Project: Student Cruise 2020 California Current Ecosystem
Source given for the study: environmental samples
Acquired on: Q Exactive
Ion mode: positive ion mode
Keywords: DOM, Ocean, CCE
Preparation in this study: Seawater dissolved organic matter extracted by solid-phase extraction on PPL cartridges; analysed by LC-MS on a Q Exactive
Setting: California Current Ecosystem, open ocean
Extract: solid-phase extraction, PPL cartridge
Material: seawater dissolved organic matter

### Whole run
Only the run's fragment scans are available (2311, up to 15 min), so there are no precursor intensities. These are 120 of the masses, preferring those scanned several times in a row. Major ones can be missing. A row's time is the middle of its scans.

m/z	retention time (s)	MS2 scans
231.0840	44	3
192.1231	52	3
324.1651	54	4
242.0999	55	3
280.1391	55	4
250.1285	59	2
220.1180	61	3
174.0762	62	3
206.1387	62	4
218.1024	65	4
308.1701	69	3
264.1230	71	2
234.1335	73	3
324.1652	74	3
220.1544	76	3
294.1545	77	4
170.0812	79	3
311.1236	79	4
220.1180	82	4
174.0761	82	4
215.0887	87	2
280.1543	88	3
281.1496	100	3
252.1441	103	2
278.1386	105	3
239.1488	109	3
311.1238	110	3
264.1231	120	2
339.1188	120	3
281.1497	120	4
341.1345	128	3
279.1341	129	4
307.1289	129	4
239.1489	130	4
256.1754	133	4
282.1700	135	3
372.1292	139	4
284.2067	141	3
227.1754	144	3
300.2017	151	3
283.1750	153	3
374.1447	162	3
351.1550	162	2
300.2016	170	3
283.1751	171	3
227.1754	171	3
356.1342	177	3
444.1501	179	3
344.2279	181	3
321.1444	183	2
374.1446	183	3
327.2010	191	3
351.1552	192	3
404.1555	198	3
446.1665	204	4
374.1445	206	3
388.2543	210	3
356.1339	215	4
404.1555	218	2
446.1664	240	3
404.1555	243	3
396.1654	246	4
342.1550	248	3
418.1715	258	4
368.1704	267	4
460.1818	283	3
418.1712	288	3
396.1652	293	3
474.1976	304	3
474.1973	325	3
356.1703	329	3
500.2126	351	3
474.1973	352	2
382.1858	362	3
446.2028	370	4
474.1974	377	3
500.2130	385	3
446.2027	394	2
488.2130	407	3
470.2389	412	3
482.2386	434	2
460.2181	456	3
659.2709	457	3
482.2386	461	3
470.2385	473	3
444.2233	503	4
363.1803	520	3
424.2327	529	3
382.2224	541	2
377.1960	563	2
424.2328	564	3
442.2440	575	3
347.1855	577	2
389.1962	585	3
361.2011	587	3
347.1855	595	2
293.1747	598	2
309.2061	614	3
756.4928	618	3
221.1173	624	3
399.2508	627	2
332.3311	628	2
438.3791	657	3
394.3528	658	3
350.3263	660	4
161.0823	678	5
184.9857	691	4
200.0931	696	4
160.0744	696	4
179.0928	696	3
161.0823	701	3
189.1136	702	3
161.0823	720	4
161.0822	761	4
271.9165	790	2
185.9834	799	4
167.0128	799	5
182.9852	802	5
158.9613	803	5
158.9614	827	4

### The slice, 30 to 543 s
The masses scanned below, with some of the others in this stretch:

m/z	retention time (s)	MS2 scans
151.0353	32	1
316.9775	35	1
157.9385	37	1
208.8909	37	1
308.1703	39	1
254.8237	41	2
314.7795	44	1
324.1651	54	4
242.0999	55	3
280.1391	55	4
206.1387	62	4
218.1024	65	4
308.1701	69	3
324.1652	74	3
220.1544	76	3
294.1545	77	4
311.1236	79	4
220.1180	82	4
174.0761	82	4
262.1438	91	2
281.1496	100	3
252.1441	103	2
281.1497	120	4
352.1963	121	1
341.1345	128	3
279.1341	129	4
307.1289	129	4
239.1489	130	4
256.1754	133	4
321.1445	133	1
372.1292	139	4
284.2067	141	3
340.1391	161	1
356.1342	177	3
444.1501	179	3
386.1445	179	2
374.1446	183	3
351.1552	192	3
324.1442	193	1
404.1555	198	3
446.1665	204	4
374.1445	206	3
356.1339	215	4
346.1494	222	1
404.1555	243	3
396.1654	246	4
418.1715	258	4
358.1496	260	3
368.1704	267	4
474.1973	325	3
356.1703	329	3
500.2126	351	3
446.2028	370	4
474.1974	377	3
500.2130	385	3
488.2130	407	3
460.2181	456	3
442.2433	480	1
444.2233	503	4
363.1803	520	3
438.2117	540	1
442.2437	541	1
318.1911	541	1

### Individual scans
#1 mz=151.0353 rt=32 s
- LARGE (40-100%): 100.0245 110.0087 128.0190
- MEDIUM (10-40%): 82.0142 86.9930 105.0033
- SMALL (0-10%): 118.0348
Reads as magnesium adduct ion (MgC5H7N2O2+).

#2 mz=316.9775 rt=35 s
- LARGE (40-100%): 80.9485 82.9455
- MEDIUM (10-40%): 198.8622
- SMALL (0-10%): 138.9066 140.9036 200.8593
Likely inorganic or metal-containing ion.

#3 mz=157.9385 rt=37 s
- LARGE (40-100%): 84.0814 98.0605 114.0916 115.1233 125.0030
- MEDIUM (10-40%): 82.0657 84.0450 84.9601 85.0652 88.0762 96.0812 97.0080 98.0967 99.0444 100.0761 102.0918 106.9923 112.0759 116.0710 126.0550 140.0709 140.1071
No formula scored well. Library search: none.

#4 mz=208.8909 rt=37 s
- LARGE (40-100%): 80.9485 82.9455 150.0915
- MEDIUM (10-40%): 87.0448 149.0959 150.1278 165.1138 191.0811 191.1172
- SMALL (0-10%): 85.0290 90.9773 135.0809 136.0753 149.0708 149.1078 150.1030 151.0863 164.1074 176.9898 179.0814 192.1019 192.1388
No formula scored well. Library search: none.

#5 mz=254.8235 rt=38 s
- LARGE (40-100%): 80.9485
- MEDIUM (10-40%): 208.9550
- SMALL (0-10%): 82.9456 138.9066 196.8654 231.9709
Likely inorganic or metal-containing ion.

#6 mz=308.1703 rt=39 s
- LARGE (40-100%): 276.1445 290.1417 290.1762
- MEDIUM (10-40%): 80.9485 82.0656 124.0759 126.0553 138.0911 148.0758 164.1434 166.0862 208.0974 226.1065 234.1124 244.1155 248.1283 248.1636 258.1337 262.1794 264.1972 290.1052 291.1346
Ion formula probably C13H26NO7+. The call may need more than this one scan.
Fragment ions: 276.1445 C12H22NO6+ (CH4O lost) | 208.0974 C11H14NO3+ | 166.0862 C9H12NO2+ | 164.1434 C11H18N+

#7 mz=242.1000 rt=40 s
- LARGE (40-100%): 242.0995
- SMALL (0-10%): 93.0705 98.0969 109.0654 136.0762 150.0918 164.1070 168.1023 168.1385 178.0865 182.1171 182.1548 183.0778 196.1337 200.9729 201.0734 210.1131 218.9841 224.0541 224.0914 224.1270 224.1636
Precursor loses H2O to 224.0914. By mass alone: 98.0969 C6H12N+. No formula scored well. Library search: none.

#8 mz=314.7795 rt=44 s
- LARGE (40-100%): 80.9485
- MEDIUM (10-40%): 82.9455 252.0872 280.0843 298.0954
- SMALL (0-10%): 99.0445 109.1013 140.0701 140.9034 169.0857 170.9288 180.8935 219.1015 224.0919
By mass alone: 109.1013 C8H13+, 99.0445 C5H7O2+. No formula scored well. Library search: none.

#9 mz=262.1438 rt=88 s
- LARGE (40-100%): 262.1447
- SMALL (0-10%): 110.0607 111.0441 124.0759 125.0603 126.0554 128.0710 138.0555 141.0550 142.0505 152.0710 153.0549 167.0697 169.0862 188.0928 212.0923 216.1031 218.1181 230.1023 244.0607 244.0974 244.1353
The ion is C15H20NO3+.
Fragment ions: 262.1447 C15H20NO3+ (precursor) | 218.1181 C13H16NO2+ (C2H4O lost) | 216.1031 C13H14NO2+ (C2H6O lost) | 169.0862 C9H13O3+ (C6H7N lost) | 153.0549 C8H9O3+ | 152.0710 C8H10NO2+ | 142.0505 C6H8NO3+ | 141.0550 C7H9O3+ | 138.0555 C7H8NO2+ | 128.0710 C6H10NO2+ | 126.0554 C6H8NO2+ | 125.0603 C7H9O2+ | 124.0759 C7H10NO+ | 111.0441 C6H7O2+ | 110.0607 C6H8NO+

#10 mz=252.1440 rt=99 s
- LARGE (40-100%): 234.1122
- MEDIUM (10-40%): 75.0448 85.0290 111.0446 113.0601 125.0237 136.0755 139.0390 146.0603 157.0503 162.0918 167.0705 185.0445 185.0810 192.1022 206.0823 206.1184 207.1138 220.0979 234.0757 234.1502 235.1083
Ion formula probably C10H22NO6+. Another ion of the same compound would help confirm this.

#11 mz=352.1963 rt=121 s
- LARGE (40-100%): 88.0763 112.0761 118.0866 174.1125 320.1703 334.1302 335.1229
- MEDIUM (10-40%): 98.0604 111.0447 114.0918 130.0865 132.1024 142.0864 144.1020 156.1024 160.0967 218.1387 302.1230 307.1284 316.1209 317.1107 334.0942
Likely formula C15H29NO8 ([M+H]+, ion C15H30NO8+).
Fragment ions: 218.1387 C10H20NO4+ | 174.1125 C8H16NO3+ | 160.0967 C7H14NO3+ | 156.1024 C8H14NO2+ | 144.1020 C7H14NO2+ | 142.0864 C7H12NO2+ | 132.1024 C6H14NO2+ | 130.0865 C6H12NO2+ | 118.0866 C5H12NO2+ | 114.0918 C6H12NO+ | 112.0761 C6H10NO+ | 111.0447 C6H7O2+ | 98.0604 C5H8NO+ | 88.0763 C4H10NO+

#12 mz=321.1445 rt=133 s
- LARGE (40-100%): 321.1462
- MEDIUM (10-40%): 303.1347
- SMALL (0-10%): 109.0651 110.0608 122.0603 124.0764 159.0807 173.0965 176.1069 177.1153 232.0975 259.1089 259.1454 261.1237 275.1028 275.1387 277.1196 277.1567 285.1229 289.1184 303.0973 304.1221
The ion is C16H21N2O5+. This scan alone may not settle the call.
Fragment ions: 321.1462 C16H21N2O5+ (precursor) | 303.1347 C16H19N2O4+ (H2O lost) | 277.1567 C15H21N2O3+ (CO2 lost) | 277.1196 C14H17N2O4+ (C2H4O lost) | 261.1237 C14H17N2O3+ (C2H4O2 lost) | 259.1454 C15H19N2O2+ (CH2O3 lost) | 259.1089 C14H15N2O3+ (C2H6O2 lost) | 232.0975 C13H14NO3+ (C3H7NO2 lost) | 177.1153 C11H15NO+• | 176.1069 C11H14NO+ | 173.0965 C12H13O+ | 159.0807 C11H11O+ | 124.0764 C7H10NO+ | 122.0603 C7H8NO+ | 110.0608 C6H8NO+ | 109.0651 C7H9O+

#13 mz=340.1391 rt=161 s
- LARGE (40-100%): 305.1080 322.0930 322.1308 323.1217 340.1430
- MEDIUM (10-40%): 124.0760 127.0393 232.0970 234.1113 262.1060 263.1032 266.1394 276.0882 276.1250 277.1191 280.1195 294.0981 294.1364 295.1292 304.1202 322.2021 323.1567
Ion formula probably C16H22NO7+.
Fragment ions: 340.1430 C16H22NO7+ (precursor) | 322.1308 C16H20NO6+ (H2O lost) | 304.1202 C16H18NO5+ (2 H2O lost) | 294.0981 C14H16NO6+ (C2H6O lost) | 280.1195 C14H18NO5+ (C2H4O2 lost) | 276.1250 C15H18NO4+ (CH2O2 + H2O lost) | 276.0882 C14H14NO5+ | 266.1394 C14H20NO4+ (C2H2O3 lost) | 232.0970 C13H14NO3+ | 127.0393 C6H7O3+ | 124.0760 C7H10NO+

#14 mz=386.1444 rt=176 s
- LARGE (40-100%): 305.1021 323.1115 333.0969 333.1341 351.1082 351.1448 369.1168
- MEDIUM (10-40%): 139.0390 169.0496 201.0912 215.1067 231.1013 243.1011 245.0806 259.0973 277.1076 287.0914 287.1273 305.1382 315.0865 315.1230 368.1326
Likely formula C17H20O9 ([M+NH4]+, ion C17H24NO9+).

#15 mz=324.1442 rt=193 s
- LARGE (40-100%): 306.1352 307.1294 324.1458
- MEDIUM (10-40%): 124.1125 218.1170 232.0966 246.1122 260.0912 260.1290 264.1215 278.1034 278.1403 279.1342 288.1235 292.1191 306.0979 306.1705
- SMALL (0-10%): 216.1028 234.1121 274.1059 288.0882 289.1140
The ion is C16H22NO6+. Another ion of the same compound would help confirm this.

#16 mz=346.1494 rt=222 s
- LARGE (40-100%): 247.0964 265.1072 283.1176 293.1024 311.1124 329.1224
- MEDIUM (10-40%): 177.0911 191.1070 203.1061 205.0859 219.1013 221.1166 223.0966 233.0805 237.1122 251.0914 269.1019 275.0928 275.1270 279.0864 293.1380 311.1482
Likely formula C15H20O8 ([M+NH4]+, ion C15H24NO8+).

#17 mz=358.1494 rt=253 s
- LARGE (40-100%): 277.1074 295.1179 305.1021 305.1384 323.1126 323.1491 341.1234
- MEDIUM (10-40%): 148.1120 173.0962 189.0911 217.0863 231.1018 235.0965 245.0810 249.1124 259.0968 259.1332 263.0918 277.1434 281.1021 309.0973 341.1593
The ion is C16H24NO8+.
Fragment ions: 341.1234 C16H21O8+ (NH3 lost) | 309.0973 C15H17O7+ | 295.1179 C15H19O6+ (CH5NO2 lost) | 277.1074 C15H17O5+ | 263.0918 C14H15O5+ | 259.0968 C15H15O4+ | 249.1124 C14H17O4+ | 245.0810 C14H13O4+ | 235.0965 C13H15O4+ | 231.1018 C14H15O3+ | 217.0863 C13H13O3+ | 189.0911 C12H13O2+ | 173.0962 C12H13O+

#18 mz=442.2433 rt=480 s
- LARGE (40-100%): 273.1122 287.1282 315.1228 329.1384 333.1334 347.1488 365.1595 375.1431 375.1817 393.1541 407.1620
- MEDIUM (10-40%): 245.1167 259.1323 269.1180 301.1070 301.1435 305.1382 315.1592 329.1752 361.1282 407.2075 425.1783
Likely formula C22H32O8 ([M+NH4]+, ion C22H36NO8+). Much of the strong signal is not assigned to this ion.

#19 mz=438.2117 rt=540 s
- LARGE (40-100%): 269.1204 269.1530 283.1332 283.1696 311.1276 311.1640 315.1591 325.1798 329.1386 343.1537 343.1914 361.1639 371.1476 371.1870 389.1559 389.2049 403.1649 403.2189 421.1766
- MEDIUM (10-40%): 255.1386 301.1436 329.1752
Likely formula C22H28O8 ([M+NH4]+, ion C22H32NO8+).

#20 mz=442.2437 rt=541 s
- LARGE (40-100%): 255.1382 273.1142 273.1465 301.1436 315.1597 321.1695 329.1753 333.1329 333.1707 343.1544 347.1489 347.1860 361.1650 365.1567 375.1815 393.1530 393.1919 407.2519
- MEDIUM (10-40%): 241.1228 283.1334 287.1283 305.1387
Likely formula C22H32O8 ([M+NH4]+, ion C22H36NO8+).

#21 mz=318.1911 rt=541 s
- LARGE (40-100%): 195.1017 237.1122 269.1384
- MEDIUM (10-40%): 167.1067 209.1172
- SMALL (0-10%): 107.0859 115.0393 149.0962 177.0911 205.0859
Likely formula C15H24O6 ([M+NH4]+, ion C15H28NO6+).

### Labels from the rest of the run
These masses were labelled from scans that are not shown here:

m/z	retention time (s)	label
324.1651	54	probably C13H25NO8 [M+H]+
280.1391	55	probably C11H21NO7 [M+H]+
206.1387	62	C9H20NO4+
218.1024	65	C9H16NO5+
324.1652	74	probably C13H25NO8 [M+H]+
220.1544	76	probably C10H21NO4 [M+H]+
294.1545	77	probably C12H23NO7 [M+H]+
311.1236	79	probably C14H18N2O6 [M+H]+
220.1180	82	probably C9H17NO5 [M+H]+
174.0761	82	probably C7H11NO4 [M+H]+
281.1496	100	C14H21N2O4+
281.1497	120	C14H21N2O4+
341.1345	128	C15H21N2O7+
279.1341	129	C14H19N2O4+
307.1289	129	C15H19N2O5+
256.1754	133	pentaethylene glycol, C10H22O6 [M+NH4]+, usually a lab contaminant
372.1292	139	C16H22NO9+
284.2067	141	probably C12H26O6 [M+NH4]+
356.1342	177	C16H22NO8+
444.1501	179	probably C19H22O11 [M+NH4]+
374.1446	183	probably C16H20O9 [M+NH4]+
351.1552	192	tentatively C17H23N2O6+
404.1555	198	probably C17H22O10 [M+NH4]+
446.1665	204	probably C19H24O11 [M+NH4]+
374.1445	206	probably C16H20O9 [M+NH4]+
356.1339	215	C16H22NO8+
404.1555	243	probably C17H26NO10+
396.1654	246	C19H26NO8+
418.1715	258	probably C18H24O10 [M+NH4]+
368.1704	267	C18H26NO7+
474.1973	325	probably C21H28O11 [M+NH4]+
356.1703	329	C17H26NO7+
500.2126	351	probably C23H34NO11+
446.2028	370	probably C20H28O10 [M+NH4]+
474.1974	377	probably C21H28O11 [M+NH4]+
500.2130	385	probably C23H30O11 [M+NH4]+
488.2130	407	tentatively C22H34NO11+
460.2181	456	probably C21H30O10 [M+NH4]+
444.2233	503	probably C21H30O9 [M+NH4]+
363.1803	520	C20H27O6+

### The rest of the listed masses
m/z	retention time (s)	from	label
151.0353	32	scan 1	probably a magnesium adduct ion
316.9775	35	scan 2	probably an inorganic or metal-containing ion
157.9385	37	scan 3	unassigned
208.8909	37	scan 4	unassigned
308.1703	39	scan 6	tentatively C13H26NO7+
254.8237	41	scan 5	probably an inorganic or metal-containing ion
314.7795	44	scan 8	unassigned
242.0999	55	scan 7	unassigned
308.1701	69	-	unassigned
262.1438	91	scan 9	C15H20NO3+
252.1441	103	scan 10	tentatively C10H22NO6+
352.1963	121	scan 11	probably C15H29NO8 [M+H]+
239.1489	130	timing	probably [M+H]+ of the molecule that gives 256.1754 (pentaethylene glycol), usually a lab contaminant
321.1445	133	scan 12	probably C16H21N2O5+
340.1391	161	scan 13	tentatively C16H22NO7+
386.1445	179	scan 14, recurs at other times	probably C17H20O9 [M+NH4]+ (perhaps background, or a peak's tail)
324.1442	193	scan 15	probably C16H22NO6+
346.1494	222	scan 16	probably C15H20O8 [M+NH4]+
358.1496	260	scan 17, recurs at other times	C16H24NO8+ (perhaps background, or a peak's tail)
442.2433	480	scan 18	probably C22H32O8 [M+NH4]+ (the spectrum may be mixed)
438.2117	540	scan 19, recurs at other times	probably C22H28O8 [M+NH4]+ (perhaps background, or a peak's tail)
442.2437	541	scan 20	probably C22H32O8 [M+NH4]+
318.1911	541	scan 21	probably C15H24O6 [M+NH4]+

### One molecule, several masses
- At 133 s, 2 masses probably come from one molecule, pentaethylene glycol (C10H22O6), usually a lab contaminant: 256.1754 [M+NH4]+ and 239.1489 [M+H]+.